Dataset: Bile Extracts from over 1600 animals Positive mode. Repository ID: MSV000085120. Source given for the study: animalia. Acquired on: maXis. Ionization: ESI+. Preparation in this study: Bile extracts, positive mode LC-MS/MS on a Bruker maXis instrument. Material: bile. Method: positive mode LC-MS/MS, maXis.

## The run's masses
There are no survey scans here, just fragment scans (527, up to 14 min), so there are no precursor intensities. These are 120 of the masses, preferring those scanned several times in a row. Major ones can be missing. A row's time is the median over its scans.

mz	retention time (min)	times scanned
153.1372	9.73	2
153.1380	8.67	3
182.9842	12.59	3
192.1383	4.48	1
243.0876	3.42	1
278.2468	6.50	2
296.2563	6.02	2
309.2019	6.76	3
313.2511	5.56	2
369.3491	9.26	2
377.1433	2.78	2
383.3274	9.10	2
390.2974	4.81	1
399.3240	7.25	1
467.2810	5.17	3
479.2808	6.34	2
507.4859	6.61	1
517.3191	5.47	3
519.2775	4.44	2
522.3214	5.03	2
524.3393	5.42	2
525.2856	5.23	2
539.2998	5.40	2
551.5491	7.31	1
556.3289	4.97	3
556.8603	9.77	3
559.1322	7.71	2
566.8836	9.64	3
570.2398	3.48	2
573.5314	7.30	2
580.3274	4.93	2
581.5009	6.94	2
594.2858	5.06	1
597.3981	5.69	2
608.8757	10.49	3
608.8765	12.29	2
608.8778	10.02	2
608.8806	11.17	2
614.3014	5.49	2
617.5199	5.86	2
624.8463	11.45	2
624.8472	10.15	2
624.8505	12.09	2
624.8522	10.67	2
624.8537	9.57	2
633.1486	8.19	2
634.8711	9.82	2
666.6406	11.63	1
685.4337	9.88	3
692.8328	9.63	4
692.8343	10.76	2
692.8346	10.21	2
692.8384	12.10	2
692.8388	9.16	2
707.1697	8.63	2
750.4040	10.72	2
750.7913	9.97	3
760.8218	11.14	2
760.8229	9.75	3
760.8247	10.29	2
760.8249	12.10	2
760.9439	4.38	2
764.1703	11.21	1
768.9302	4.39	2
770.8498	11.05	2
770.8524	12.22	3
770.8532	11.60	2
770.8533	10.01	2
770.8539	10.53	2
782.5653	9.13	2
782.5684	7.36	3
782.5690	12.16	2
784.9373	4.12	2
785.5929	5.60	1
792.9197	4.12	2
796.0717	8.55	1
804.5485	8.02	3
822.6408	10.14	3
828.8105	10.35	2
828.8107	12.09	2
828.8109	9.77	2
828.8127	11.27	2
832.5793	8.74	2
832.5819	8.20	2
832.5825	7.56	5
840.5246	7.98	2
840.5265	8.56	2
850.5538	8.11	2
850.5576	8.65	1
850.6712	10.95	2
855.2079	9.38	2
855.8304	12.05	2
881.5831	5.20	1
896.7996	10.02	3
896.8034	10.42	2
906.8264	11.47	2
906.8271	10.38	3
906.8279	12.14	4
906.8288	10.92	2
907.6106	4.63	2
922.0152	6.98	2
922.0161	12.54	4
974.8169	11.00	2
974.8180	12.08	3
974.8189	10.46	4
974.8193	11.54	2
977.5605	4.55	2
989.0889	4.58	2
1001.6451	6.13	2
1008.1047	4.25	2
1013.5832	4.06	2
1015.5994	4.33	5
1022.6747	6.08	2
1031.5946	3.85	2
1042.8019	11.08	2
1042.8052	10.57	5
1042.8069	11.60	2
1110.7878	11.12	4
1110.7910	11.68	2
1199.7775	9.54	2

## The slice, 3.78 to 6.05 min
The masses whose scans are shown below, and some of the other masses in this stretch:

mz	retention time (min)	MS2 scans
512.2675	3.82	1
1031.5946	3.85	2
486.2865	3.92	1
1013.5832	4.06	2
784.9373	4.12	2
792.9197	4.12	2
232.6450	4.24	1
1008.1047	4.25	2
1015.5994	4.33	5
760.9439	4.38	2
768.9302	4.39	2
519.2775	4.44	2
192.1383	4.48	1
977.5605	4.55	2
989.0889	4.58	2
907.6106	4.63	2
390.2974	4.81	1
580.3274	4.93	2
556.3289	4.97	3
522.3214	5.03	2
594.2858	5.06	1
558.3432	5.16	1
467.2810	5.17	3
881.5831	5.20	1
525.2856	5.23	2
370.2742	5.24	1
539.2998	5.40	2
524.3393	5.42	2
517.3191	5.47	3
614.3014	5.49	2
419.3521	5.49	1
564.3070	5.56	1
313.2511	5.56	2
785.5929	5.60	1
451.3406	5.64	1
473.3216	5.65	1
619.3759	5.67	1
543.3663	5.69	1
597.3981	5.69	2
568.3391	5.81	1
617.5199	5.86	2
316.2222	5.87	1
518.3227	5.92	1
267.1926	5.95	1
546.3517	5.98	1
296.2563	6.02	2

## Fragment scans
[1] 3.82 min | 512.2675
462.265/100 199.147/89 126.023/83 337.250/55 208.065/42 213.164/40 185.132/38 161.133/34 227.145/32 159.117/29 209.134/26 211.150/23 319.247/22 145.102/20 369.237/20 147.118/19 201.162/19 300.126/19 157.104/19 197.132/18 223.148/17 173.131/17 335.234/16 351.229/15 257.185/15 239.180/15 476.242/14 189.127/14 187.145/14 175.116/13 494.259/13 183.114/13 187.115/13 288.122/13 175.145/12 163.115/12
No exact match. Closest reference: taurohyocholic acid, CC(CCC(=O)NCCS(=O)(=O)O)C1CCC2C3C(O)C(O)C4CC(O)CCC4(C)C3CCC12C ([M+H-H2O]+ 498.2884), shifted by +13.9793 (+O -H2). Ion formula C26H42NO7S+. The scaffold is a hypothesis.
Assigned peaks:
  494.259 C26H40NO6S+ (loss of H2O)
  351.229 C24H31O2+
  337.250 C24H33O+
  300.126 C14H22NO4S+
  239.180 C18H23+
  227.145 C13H23OS+
  223.148 C17H19+
  213.164 C16H21+
  211.150 C13H23S+
  208.065 C7H14NO4S+
  201.162 C15H21+
  199.147 C15H19+
  197.132 C15H17+
  189.127 C13H17O+
  187.115 C10H19OS+
  185.132 C14H17+
  175.116 C9H19OS+
  173.131 C13H17+
  163.115 C8H19OS+
  161.133 C12H17+
  159.117 C12H15+
  157.104 C9H17S+
  145.102 C11H13+
  126.023 C2H8NO3S+

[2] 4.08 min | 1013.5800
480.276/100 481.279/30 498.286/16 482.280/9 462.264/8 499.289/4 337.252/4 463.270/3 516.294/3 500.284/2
Composition C52H89N2O13S2+; not identified further. This ion alone may not settle the call.

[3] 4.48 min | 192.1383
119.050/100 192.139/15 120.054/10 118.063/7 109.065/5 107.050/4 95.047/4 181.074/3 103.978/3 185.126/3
Composition C12H18NO+; not identified further. Likely class: Benzene and substituted derivatives.
Assigned peaks:
  192.139 C12H18NO+ (precursor)
  119.050 C8H7O+ (loss of C4H11N)
  109.065 C7H9O+ (loss of C5H9N)
  107.050 C7H7O+ (loss of C5H11N)

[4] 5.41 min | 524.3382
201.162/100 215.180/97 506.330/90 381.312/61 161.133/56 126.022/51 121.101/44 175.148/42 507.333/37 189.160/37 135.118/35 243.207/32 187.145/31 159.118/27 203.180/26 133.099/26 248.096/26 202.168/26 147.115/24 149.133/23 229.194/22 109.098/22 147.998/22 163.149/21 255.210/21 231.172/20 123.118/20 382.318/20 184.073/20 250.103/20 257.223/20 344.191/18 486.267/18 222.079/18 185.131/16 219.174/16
Composition C29H50NO5S+; not identified further. Likely class: Steroids and steroid derivatives.
Assigned peaks:
  506.330 C29H48NO4S+ (loss of H2O)
  381.312 C27H41O+
  344.191 C17H30NO4S+
  255.210 C19H27+
  248.096 C10H18NO4S+
  231.172 C16H23O+
  229.194 C17H25+
  222.079 C8H16NO4S+
  219.174 C15H23O+
  215.180 C16H23+
  203.180 C15H23+
  201.162 C15H21+
  185.131 C14H17+
  175.148 C13H19+
  163.149 C12H19+
  161.133 C12H17+
  159.118 C12H15+
  149.133 C11H17+
  147.115 C11H15+
  135.118 C10H15+
  126.022 C2H8NO3S+
  121.101 C9H13+

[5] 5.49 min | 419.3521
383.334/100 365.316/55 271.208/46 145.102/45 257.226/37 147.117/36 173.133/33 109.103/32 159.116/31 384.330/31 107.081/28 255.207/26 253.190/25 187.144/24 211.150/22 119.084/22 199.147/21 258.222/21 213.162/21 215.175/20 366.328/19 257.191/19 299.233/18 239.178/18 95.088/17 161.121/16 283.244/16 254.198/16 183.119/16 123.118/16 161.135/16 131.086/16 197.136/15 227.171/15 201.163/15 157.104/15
Composition C27H47O3+; not identified further.

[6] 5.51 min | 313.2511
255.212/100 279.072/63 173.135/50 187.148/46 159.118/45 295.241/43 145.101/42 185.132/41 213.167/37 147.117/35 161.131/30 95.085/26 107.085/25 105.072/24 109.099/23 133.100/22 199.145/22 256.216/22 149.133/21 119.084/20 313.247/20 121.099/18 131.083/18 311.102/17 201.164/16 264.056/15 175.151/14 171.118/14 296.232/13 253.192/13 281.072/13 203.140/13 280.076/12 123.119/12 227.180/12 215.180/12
Composition C22H33O+; not identified further.
Chance of each structure:
  CC(C=O)C1CCC2C3=CC=C4CCCCC4(C)C3CCC21C as [M+H]+, p=0.11
  CC(C=O)C1CCC2C3CC=C4CC(O)CCC4(C)C3CCC12C as [M+H-H2O]+, p=0.08
  CC(=O)C1CCC2C3=CC=C4CC(C)CCC4(C)C3CCC12C as [M+H]+, p=0.04
  CC(=O)C1C(C)CC2C3CCC4CC=CCC4(C)C3=CCC21C as [M+H]+, p=0.04
  not listed, p=0.73
Assigned peaks:
  295.241 C22H31+ (loss of H2O)
  255.212 C19H27+ (loss of C3H6O)
  227.180 C17H23+ (loss of C5H10O)
  215.180 C16H23+ (loss of C6H10O)
  201.164 C15H21+
  187.148 C14H19+
  185.132 C14H17+
  171.118 C13H15+
  161.131 C12H17+
  159.118 C12H15+
  149.133 C11H17+
  147.117 C11H15+
  145.101 C11H13+
  133.100 C10H13+
  107.085 C8H11+
  95.085 C7H11+

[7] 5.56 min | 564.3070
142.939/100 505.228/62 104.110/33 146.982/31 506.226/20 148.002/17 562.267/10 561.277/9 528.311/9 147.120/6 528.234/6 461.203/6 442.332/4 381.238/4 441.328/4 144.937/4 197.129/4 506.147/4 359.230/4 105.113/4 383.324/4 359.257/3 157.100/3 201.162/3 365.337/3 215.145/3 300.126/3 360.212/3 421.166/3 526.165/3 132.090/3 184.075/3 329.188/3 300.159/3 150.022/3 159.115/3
Tentative composition C28H48NNaO7P+. Much of the strong signal is not assigned to this ion.

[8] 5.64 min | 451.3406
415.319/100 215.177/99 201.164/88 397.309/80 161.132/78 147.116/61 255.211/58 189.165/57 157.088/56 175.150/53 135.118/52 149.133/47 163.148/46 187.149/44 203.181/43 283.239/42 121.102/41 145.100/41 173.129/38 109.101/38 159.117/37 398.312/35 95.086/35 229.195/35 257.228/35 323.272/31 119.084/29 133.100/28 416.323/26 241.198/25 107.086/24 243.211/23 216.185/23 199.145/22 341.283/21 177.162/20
Composition C27H47O5+; not identified further. Likely class: Steroids and steroid derivatives.
Chance of each structure for C27H46O5 [M+H]+:
  3alpha,12alpha,24R-Trihydroxy-5beta-cholestan-26-oic acid, CC(CCC(O)C(C)C(=O)O)C1CCC2C3CCC4CC(O)CCC4(C)C3CC(O)C12C, p=0.20
  3alpha,7alpha,24-trihydroxy-5beta-cholestan-26-oic acid, CC(CCC(O)C(C)C(=O)O)C1CCC2C3C(O)CC4CC(O)CCC4(C)C3CCC12C, p=0.20
  not listed, p=0.60
Assigned peaks:
  415.319 C27H43O3+ (loss of 2 H2O)
  397.309 C27H41O2+ (loss of 3 H2O)
  341.283 C24H37O+
  323.272 C24H35+
  257.228 C19H29+
  243.211 C18H27+
  229.195 C17H25+
  203.181 C15H23+
  201.164 C15H21+
  189.165 C14H21+
  187.149 C14H19+
  177.162 C13H21+
  163.148 C12H19+
  161.132 C12H17+
  159.117 C12H15+
  149.133 C11H17+
  147.116 C11H15+
  145.100 C11H13+
  135.118 C10H15+
  133.100 C10H13+
  121.102 C9H13+
  119.084 C9H11+
  109.101 C8H13+
  107.086 C8H11+
  95.086 C7H11+

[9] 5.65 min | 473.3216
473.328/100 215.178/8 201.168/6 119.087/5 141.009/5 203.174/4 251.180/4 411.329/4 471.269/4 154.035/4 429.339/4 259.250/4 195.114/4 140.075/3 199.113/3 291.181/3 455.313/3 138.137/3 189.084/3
Composition C27H46NaO5+; not identified further. This ion alone may not settle the call.

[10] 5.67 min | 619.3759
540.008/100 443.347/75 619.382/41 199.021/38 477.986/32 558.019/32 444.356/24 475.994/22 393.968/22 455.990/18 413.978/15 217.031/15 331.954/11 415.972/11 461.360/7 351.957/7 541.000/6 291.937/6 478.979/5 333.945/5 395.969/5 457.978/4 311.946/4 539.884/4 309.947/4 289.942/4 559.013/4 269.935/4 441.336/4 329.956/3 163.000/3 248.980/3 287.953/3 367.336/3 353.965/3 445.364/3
Tentative composition C33H56NaO9+. Much of the strong signal is not assigned to this ion.

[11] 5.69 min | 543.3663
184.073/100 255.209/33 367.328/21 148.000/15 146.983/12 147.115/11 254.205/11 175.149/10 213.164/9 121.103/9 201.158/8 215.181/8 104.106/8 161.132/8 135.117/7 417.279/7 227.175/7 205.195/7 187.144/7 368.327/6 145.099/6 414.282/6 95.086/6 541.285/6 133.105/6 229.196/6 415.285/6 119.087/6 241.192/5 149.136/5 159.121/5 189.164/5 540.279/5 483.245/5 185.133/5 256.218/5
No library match. No formula scored well. By mass alone: 135.117 C10H15+, 104.106 C5H14NO+, 95.086 C7H11+.

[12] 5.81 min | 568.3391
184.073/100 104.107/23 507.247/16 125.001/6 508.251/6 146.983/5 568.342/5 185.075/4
Likely the lipid LPC 22:6 (C30H50NO7P, [M+H]+).
Assigned peaks:
  568.342 C30H51NO7P+ (precursor)
  184.073 C5H15NO4P+
  146.983 C4H4O4P+
  125.001 C2H6O4P+
  104.107 C5H14NO+

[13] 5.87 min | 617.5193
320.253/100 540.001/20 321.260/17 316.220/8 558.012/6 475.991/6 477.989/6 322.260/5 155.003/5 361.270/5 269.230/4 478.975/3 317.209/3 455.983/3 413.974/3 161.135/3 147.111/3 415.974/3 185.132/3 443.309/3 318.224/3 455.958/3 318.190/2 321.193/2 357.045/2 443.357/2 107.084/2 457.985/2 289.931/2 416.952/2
Composition C36H70N2NaO4+; not identified further.
Assigned peaks:
  361.270 C21H38NaO3+
  321.260 C24H33+
  320.253 C18H35NNaO2+

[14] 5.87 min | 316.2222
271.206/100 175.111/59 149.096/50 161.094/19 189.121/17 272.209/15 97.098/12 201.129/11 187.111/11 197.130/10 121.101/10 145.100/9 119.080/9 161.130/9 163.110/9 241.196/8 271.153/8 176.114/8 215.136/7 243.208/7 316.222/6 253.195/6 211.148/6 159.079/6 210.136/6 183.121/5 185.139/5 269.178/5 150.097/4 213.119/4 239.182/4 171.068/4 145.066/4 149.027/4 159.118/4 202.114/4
Tentative composition C15H30N3O4+. The call may need more than this one scan.
Assigned peaks:
  316.222 C15H30N3O4+ (precursor)
  243.208 C13H27N2O2+ (loss of C2H3NO2)
  201.129 C14H17O+
  187.111 C13H15O+
  175.111 C12H15O+
  161.130 C7H17N2O2+
  159.079 C11H11O+
  149.096 C10H13O+
  145.100 C11H13+
  121.101 C9H13+

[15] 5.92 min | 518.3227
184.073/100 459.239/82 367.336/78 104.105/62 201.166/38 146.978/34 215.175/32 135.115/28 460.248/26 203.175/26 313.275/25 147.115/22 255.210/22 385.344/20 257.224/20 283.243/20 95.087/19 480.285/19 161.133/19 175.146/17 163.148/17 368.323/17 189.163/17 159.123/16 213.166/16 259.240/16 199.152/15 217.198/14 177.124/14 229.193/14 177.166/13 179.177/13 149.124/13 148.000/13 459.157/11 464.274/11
Tentatively the lipid LPC 18:3 (C26H48NO7P, [M+H]+).

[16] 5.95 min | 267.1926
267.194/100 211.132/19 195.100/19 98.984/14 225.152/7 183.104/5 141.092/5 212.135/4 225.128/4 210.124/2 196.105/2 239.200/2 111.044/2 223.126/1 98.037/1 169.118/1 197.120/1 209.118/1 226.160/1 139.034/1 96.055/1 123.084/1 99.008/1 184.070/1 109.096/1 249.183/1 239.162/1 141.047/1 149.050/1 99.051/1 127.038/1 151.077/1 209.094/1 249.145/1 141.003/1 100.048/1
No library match. No formula scored well. Neutral losses: C4H8 to 211.132.

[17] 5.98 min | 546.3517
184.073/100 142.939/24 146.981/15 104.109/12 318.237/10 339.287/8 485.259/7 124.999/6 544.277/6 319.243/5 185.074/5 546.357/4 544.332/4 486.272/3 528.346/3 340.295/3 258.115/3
C28H53NO7P+; most likely C28H52NO7P as [M+H]+. No structure assigned. Likely class: Glycerophospholipids.
Assigned peaks:
  546.357 C28H53NO7P+ (precursor)
  339.287 C21H39O3+
  184.073 C5H15NO4P+
  124.999 C2H6O4P+

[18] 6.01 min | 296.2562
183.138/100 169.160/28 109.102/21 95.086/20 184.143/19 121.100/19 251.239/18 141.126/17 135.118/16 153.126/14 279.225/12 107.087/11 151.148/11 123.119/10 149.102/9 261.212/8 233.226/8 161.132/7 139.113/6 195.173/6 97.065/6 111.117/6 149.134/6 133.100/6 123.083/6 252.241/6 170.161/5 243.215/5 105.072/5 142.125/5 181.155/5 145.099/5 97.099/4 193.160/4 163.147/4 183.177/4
Composition C18H34NO2+; not identified further.
Assigned peaks:
  251.239 C17H31O+ (loss of CH3NO)
  233.226 C17H29+ (loss of CH5NO2)
  195.173 C13H23O+
  193.160 C13H21O+
  183.138 C11H19O2+
  169.160 C11H21O+
  163.147 C12H19+
  161.132 C12H17+
  153.126 C10H17O+
  151.148 C11H19+
  149.134 C11H17+
  141.126 C9H17O+
  139.113 C9H15O+
  135.118 C10H15+
  133.100 C10H13+
  111.117 C8H15+
  109.102 C8H13+
  107.087 C8H11+
  97.065 C6H9O+
  95.086 C7H11+

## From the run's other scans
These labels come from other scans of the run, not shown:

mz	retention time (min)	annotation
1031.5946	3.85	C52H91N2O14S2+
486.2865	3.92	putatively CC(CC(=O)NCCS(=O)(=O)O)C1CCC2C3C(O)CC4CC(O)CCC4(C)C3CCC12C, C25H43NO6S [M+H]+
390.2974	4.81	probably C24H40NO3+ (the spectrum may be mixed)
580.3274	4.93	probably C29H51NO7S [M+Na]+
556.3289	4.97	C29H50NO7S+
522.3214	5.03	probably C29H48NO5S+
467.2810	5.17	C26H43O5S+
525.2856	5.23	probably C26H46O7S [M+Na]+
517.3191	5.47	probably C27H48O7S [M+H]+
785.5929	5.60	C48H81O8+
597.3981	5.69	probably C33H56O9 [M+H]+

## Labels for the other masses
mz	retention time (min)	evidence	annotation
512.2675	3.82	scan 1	C26H42NO7S+
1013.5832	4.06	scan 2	probably C52H89N2O13S2+
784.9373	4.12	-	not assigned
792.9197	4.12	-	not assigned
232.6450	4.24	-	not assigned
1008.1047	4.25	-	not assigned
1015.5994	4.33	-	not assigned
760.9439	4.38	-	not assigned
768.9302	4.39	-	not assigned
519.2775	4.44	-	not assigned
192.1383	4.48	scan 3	C12H18NO+
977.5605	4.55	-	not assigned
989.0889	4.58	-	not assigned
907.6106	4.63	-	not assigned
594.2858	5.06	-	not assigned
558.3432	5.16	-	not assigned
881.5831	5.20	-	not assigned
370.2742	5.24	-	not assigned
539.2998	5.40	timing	probably [M+Na]+ of the molecule that gives 517.3191 (C27H48O7S)
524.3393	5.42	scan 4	C29H50NO5S+
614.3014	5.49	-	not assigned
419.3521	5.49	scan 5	probably C27H47O3+
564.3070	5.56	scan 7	tentatively C28H48NNaO7P+ (the spectrum may be mixed)
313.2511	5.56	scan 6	C22H33O+
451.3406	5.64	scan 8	C27H47O5+
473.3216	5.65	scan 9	probably C27H46NaO5+
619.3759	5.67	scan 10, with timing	probably [M+Na]+ of the molecule that gives 597.3981 (C33H56O9)
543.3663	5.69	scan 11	not assigned
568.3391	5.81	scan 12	likely LPC 22:6, C30H50NO7P [M+H]+
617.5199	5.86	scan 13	C36H70N2NaO4+
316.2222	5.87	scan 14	tentatively C15H30N3O4+
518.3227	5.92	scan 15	tentatively LPC 18:3, C26H48NO7P [M+H]+
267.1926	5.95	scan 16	not assigned
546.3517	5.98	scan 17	probably C28H52NO7P [M+H]+
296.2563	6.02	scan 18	C18H34NO2+

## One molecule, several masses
- At 5.47 min, 2 masses probably come from one molecule, C27H48O7S: 517.3191 [M+H]+ and 539.2998 [M+Na]+.
- At 5.69 min, 2 masses probably come from one molecule, C33H56O9: 597.3981 [M+H]+ and 619.3759 [M+Na]+.